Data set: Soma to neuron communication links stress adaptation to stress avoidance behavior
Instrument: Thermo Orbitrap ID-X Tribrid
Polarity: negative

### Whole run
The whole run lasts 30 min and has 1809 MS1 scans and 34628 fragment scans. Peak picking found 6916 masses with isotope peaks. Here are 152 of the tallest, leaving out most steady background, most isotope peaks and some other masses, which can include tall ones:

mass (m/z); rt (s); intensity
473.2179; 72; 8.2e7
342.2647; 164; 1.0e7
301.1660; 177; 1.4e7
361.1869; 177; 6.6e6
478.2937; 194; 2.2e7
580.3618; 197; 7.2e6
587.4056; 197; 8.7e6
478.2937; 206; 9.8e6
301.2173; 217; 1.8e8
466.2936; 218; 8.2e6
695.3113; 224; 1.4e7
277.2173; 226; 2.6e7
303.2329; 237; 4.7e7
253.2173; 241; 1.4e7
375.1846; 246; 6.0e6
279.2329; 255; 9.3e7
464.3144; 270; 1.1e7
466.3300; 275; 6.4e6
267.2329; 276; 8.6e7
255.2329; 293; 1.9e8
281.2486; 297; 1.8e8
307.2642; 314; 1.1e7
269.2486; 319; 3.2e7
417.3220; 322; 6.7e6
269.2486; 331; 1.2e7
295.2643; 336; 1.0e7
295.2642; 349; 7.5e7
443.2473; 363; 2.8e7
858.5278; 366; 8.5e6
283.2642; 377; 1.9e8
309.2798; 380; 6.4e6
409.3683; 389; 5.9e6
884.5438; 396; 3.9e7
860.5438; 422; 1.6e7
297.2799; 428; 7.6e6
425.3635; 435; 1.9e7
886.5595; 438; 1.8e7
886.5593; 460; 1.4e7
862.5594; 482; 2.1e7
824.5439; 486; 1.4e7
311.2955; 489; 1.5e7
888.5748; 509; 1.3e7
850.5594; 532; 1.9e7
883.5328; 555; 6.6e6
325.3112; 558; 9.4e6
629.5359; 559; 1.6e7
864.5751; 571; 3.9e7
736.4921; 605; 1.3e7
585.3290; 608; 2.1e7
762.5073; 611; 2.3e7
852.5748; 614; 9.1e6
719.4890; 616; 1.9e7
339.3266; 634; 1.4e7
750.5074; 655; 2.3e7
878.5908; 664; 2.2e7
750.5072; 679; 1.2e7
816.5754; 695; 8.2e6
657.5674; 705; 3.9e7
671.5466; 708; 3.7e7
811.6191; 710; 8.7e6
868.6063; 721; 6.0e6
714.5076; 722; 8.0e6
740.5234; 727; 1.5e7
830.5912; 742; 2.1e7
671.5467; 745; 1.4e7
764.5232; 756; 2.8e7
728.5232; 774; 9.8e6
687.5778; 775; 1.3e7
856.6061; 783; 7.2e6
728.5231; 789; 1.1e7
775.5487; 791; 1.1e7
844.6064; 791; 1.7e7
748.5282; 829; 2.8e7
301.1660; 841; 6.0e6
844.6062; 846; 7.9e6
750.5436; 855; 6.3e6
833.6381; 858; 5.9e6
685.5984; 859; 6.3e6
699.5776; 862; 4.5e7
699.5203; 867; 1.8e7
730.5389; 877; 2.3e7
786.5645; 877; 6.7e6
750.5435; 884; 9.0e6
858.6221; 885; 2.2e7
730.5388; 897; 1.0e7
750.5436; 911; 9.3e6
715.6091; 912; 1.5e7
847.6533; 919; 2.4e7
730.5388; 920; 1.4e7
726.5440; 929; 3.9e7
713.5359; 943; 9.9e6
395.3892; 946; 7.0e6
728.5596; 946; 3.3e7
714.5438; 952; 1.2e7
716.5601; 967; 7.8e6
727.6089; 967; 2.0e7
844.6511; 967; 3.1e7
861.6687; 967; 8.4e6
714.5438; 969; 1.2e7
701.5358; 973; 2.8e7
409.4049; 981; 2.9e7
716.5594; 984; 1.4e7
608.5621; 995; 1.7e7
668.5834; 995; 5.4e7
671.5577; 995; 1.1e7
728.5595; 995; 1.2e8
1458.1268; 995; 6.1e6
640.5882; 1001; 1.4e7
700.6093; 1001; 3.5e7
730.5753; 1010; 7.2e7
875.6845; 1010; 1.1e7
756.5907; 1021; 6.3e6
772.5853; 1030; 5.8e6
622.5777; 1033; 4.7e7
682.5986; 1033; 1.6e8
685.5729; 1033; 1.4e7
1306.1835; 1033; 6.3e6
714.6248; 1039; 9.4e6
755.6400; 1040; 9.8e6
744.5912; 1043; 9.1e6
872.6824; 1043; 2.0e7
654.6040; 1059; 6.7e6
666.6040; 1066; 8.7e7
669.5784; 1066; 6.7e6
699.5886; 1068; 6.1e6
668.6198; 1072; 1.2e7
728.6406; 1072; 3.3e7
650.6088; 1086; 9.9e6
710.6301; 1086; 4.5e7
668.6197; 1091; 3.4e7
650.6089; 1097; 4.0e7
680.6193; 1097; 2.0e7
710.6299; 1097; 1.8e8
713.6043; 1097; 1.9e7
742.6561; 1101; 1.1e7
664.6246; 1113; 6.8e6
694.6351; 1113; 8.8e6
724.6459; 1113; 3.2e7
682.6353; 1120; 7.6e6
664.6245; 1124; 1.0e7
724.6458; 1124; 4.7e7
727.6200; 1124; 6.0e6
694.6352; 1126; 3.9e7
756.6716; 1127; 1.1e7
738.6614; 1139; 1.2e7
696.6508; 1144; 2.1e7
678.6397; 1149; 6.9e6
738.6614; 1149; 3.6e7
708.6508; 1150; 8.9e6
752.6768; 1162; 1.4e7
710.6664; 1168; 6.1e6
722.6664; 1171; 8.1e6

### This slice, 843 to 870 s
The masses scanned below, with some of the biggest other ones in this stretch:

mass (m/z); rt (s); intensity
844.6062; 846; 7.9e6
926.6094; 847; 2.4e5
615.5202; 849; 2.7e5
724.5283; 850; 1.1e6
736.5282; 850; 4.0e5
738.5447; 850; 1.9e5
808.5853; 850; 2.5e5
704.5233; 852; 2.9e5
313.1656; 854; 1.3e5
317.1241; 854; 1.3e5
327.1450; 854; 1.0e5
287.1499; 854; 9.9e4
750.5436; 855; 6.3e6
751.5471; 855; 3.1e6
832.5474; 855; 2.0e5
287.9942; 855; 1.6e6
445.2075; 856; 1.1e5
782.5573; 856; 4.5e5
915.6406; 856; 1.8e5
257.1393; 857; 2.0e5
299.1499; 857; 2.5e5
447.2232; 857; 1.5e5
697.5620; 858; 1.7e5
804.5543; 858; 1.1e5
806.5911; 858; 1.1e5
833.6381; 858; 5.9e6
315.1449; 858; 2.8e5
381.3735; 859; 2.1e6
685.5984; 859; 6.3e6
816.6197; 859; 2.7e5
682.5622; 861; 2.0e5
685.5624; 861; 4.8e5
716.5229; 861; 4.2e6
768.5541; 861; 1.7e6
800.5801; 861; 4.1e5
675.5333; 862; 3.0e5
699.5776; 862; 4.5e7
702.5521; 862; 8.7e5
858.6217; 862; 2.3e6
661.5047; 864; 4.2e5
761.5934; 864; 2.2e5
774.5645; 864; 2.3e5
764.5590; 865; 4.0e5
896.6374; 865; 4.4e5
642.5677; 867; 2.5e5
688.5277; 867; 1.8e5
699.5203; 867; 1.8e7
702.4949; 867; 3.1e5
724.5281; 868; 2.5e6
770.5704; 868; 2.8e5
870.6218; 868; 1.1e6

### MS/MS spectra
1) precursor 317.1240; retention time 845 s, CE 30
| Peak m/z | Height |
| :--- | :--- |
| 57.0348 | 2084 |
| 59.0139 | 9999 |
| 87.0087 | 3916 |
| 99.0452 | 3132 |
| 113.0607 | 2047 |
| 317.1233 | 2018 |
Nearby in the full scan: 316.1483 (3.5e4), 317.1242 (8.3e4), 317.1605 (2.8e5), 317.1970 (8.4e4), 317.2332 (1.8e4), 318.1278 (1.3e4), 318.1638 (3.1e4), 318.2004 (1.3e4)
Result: Fragment formulas: 113.0607 C6H9O2-, 99.0452 C5H7O2-, 87.0087 C3H3O3-, 59.0139 C2H3O2-, 57.0348 C3H5O-. Best ion formula, uncertain: C14H21O8-. The spectrum may be mixed.

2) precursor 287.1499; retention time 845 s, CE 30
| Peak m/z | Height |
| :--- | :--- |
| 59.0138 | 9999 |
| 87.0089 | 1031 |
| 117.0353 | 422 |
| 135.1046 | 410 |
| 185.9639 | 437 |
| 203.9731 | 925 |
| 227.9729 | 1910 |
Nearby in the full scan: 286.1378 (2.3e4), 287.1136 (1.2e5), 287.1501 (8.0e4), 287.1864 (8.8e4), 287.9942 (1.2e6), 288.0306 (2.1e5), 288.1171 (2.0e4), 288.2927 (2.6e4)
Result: Peaks explained: 117.0353 C8H5O-, 87.0089 C3H3O3-, 59.0138 C2H3O2-. Best ion formula, uncertain: C14H23O6-. The spectrum may be mixed.

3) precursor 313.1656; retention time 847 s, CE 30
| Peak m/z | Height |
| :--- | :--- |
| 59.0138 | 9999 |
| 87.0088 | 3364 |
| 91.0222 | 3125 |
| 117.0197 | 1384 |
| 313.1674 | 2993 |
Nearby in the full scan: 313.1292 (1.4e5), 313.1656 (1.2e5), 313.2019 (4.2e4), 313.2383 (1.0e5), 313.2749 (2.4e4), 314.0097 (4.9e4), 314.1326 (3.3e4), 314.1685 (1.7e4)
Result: Best ion formula, uncertain: C16H25O6-. This scan alone may not settle the call. The spectrum may be mixed.

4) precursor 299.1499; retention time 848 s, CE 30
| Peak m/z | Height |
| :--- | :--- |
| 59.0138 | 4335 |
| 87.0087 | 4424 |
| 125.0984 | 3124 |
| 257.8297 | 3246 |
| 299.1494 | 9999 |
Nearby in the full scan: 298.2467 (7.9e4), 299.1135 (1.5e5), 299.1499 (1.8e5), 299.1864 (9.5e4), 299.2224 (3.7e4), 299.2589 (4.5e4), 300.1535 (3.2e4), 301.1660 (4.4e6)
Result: Assigned ions: 87.0087 C3H3O3-, 59.0138 C2H3O2-. Best ion formula, uncertain: C15H23O6-. The spectrum may be mixed.

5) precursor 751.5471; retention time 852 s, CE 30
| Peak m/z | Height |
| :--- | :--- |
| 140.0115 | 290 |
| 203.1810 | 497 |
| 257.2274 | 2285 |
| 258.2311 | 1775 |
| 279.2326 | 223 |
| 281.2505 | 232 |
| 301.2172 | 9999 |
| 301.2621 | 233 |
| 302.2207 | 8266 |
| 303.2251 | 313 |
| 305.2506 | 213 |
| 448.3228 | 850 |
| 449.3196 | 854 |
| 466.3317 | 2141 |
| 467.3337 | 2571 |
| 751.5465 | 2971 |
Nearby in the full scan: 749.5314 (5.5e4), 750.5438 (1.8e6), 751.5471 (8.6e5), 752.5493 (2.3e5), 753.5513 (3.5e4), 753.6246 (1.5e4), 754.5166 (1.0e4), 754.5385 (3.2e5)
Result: Lipid PE O-38:5 (C43H78NO7P, [M-H]-); chains and positions are not fixed. The selected precursor is its M+1 isotope peak.

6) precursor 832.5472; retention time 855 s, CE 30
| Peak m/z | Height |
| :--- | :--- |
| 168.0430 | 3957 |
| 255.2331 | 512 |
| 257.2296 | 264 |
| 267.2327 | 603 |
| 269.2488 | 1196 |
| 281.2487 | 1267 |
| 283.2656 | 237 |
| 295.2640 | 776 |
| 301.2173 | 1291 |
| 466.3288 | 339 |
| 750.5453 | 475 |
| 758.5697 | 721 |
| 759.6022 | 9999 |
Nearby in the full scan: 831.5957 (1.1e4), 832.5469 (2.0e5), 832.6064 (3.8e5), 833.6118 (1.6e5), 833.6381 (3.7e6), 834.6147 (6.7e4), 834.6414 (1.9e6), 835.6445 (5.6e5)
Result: Best ion formula, uncertain: C45H80NNaO9P-. Another ion of the same compound would help confirm this. Much of the strong signal is not assigned to this ion. The spectrum may be mixed.

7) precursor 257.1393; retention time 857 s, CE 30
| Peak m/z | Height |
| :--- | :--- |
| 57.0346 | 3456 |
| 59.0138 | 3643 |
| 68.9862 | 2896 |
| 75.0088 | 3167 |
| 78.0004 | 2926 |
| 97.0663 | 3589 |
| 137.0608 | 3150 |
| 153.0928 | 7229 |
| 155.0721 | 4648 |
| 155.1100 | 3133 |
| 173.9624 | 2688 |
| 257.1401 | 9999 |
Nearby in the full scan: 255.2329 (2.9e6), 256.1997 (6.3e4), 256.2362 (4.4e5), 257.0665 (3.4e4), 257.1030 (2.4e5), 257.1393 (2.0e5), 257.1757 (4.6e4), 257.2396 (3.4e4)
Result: Peaks explained: 155.0721 C8H11O3-, 153.0928 C9H13O2-. Best ion formula, uncertain: C13H21O5-. The spectrum may be mixed.

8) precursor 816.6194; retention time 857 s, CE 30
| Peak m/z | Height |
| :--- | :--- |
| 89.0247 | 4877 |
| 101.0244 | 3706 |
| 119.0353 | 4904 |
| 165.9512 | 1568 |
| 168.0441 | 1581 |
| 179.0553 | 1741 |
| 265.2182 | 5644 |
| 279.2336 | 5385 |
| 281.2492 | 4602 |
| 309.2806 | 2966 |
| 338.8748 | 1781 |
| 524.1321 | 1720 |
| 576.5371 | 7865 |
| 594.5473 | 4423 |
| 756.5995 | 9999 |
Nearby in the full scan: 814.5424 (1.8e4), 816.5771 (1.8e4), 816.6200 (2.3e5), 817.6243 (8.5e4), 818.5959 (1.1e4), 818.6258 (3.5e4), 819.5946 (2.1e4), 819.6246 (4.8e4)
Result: Peaks explained: 756.5995 C43H82NO9-, 576.5371 C37H70NO3-, 279.2336 C18H31O2-, 265.2182 C17H29O2-, 119.0353 C4H7O4-, 89.0247 C3H5O3-. Likely formula C43H83NO9 ([M+CH3COO]-, ion C45H86NO11-). Likely class: Sphingolipids.

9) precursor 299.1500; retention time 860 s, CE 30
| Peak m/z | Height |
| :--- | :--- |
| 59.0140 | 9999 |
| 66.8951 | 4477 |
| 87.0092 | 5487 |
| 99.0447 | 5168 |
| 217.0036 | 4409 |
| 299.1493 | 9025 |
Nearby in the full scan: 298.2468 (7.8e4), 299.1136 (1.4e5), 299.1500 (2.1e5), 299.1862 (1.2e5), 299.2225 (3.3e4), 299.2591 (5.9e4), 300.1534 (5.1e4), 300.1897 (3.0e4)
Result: Fragments: 99.0447 C5H7O2-, 87.0092 C3H3O3-, 59.0140 C2H3O2-. Best ion formula, uncertain: C15H23O6-. The spectrum may be mixed.

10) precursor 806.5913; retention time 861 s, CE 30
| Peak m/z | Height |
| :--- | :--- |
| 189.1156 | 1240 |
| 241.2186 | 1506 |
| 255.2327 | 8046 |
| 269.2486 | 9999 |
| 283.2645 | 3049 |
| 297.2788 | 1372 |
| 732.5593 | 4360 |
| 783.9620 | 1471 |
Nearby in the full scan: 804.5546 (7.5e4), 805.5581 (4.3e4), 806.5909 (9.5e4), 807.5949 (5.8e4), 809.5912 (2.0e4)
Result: Fragment formulas: 283.2645 C18H35O2-, 269.2486 C17H33O2-, 255.2327 C16H31O2-. [M+CH3COO]- of PC 16:0_17:0, C41H82NO8P (rule-based lipid annotation).

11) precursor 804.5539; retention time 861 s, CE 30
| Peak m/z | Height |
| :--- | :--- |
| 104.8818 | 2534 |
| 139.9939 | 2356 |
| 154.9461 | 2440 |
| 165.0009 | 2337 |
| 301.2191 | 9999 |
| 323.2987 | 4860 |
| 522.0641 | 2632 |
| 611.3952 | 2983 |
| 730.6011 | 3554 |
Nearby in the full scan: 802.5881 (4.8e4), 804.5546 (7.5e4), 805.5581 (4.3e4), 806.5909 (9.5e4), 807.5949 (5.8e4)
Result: Best ion formula, uncertain: C46H79NO8P-.

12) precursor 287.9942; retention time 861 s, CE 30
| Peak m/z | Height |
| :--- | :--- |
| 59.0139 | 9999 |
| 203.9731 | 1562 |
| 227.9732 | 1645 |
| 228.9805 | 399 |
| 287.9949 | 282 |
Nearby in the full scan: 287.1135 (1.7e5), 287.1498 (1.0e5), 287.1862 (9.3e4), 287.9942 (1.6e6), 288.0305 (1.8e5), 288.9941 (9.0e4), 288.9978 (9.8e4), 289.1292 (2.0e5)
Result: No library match. No formula scored well. Losses from the precursor: C2H4O2 to 227.9732.

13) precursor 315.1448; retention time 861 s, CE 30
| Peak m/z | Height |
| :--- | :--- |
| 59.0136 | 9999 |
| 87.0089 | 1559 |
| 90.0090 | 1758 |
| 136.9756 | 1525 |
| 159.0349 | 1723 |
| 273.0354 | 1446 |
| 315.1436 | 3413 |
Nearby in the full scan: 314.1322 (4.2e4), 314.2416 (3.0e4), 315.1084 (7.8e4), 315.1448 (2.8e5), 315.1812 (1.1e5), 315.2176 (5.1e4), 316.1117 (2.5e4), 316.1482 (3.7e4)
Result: Best ion formula, uncertain: C15H23O7-. This scan alone may not settle the call.

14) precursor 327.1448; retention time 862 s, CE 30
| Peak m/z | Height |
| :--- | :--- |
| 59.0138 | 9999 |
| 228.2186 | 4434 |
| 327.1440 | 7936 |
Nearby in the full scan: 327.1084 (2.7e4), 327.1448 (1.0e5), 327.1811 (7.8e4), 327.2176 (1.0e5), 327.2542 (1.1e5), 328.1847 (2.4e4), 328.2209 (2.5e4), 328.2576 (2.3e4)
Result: Best ion formula, uncertain: C16H23O7-. This scan alone may not settle the call. The spectrum may be mixed.

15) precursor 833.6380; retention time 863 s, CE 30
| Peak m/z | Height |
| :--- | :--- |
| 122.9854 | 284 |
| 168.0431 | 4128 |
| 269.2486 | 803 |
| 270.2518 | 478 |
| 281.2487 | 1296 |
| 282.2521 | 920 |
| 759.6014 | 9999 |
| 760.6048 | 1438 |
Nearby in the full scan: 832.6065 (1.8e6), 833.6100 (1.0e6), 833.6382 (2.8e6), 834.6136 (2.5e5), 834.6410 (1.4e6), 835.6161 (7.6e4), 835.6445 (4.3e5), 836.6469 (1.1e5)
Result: Assigned product ions: 759.6014 C42H84N2O7P-, 281.2487 C18H33O2-, 269.2486 C17H33O2-, 168.0431 C4H11NO4P-. Likely the lipid SM 38:1;O3 (C43H87N2O7P, [M+CH3COO]-).

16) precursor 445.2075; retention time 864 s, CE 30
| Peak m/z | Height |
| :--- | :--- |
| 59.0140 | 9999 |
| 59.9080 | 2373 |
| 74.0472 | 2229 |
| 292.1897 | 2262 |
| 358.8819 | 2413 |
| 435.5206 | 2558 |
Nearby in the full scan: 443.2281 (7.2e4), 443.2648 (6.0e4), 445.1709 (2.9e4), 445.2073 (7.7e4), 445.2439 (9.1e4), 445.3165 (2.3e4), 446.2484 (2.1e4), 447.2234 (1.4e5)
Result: The ion is C21H33O10-. This scan alone may not settle the call. The spectrum may be mixed.

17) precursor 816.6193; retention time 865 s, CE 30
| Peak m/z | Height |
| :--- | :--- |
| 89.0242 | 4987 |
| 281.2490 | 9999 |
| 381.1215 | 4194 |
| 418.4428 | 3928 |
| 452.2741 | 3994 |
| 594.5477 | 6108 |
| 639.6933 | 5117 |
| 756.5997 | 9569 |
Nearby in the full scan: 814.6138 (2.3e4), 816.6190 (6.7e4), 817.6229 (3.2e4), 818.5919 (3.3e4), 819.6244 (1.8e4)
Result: Peaks explained: 756.5997 C43H82NO9-, 281.2490 C18H33O2-. Likely the lipid HexCer 37:1;O3 (C43H83NO9, [M+CH3COO]-).

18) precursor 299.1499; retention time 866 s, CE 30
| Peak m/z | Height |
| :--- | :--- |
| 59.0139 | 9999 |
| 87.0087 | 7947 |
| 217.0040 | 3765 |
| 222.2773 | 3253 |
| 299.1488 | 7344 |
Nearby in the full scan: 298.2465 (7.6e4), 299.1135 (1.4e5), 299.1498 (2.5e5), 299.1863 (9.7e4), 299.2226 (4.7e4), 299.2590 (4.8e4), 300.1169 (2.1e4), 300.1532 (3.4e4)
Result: Best ion formula, uncertain: C15H23O6-. This scan alone may not settle the call. The spectrum may be mixed.

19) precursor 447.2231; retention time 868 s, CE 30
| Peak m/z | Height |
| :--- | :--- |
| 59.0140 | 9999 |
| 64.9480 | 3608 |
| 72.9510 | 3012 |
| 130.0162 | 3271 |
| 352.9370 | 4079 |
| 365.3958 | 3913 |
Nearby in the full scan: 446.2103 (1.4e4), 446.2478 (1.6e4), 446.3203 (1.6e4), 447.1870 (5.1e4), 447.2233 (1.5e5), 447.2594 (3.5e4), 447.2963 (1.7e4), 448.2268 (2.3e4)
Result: Best ion formula, uncertain: C21H35O10-. Much of the strong signal is not assigned to this ion.

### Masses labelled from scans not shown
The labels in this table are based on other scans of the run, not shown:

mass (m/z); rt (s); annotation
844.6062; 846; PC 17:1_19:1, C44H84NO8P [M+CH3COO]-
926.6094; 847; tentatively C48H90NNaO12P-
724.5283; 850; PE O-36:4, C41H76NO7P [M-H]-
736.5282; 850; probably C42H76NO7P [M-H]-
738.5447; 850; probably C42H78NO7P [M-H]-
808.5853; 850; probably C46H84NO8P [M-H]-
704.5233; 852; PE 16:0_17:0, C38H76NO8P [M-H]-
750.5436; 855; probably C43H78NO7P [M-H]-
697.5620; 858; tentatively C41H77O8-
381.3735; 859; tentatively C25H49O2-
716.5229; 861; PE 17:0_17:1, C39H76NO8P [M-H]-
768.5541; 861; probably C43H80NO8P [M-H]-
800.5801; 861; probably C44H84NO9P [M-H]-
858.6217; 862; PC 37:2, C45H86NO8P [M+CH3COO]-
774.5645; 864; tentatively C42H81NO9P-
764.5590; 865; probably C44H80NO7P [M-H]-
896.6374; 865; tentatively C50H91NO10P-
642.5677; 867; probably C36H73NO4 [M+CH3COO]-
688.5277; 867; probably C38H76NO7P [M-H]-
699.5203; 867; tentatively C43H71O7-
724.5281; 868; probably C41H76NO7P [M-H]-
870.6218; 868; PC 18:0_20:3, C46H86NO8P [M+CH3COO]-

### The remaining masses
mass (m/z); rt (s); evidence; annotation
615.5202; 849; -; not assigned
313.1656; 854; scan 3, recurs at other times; tentatively C16H25O6- (the spectrum may be mixed) (perhaps background, or a peak's tail)
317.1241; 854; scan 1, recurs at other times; tentatively C14H21O8- (the spectrum may be mixed) (perhaps background, or a peak's tail)
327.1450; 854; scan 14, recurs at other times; tentatively C16H23O7- (the spectrum may be mixed) (perhaps background, or a peak's tail)
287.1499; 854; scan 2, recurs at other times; tentatively C14H23O6- (the spectrum may be mixed) (perhaps background, or a peak's tail)
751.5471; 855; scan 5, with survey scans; probably an isotope peak of 750.5436
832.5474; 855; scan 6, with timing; probably [M-H+CH3COONa]- of the molecule that gives 750.5436 (C43H78NO7P)
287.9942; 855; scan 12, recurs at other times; not assigned (perhaps background, or a peak's tail)
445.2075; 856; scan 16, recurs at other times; probably C21H33O10- (the spectrum may be mixed) (perhaps background, or a peak's tail)
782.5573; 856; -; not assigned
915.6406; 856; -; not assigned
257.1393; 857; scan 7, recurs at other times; tentatively C13H21O5- (the spectrum may be mixed) (perhaps background, or a peak's tail)
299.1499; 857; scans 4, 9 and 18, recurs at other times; tentatively C15H23O6- (the spectrum may be mixed) (perhaps background, or a peak's tail)
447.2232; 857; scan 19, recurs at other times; tentatively C21H35O10- (the spectrum may be mixed) (perhaps background, or a peak's tail)
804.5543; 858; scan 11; tentatively C46H79NO8P-
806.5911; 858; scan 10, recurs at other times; PC 16:0_17:0, C41H82NO8P [M+CH3COO]- (perhaps background, or a peak's tail)
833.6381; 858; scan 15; likely SM 38:1;O3, C43H87N2O7P [M+CH3COO]-
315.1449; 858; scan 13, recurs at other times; tentatively C15H23O7- (perhaps background, or a peak's tail)
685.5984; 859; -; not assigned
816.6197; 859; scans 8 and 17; likely HexCer 37:1;O3, C43H83NO9 [M+CH3COO]-
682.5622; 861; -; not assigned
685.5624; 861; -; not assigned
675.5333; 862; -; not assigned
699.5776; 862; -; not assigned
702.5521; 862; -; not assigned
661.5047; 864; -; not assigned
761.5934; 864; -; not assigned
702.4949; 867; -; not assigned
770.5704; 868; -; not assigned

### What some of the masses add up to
- At 855 s, 2 masses probably come from one molecule, C43H78NO7P: 750.5436 [M-H]- and 832.5474 [M-H+CH3COONa]-.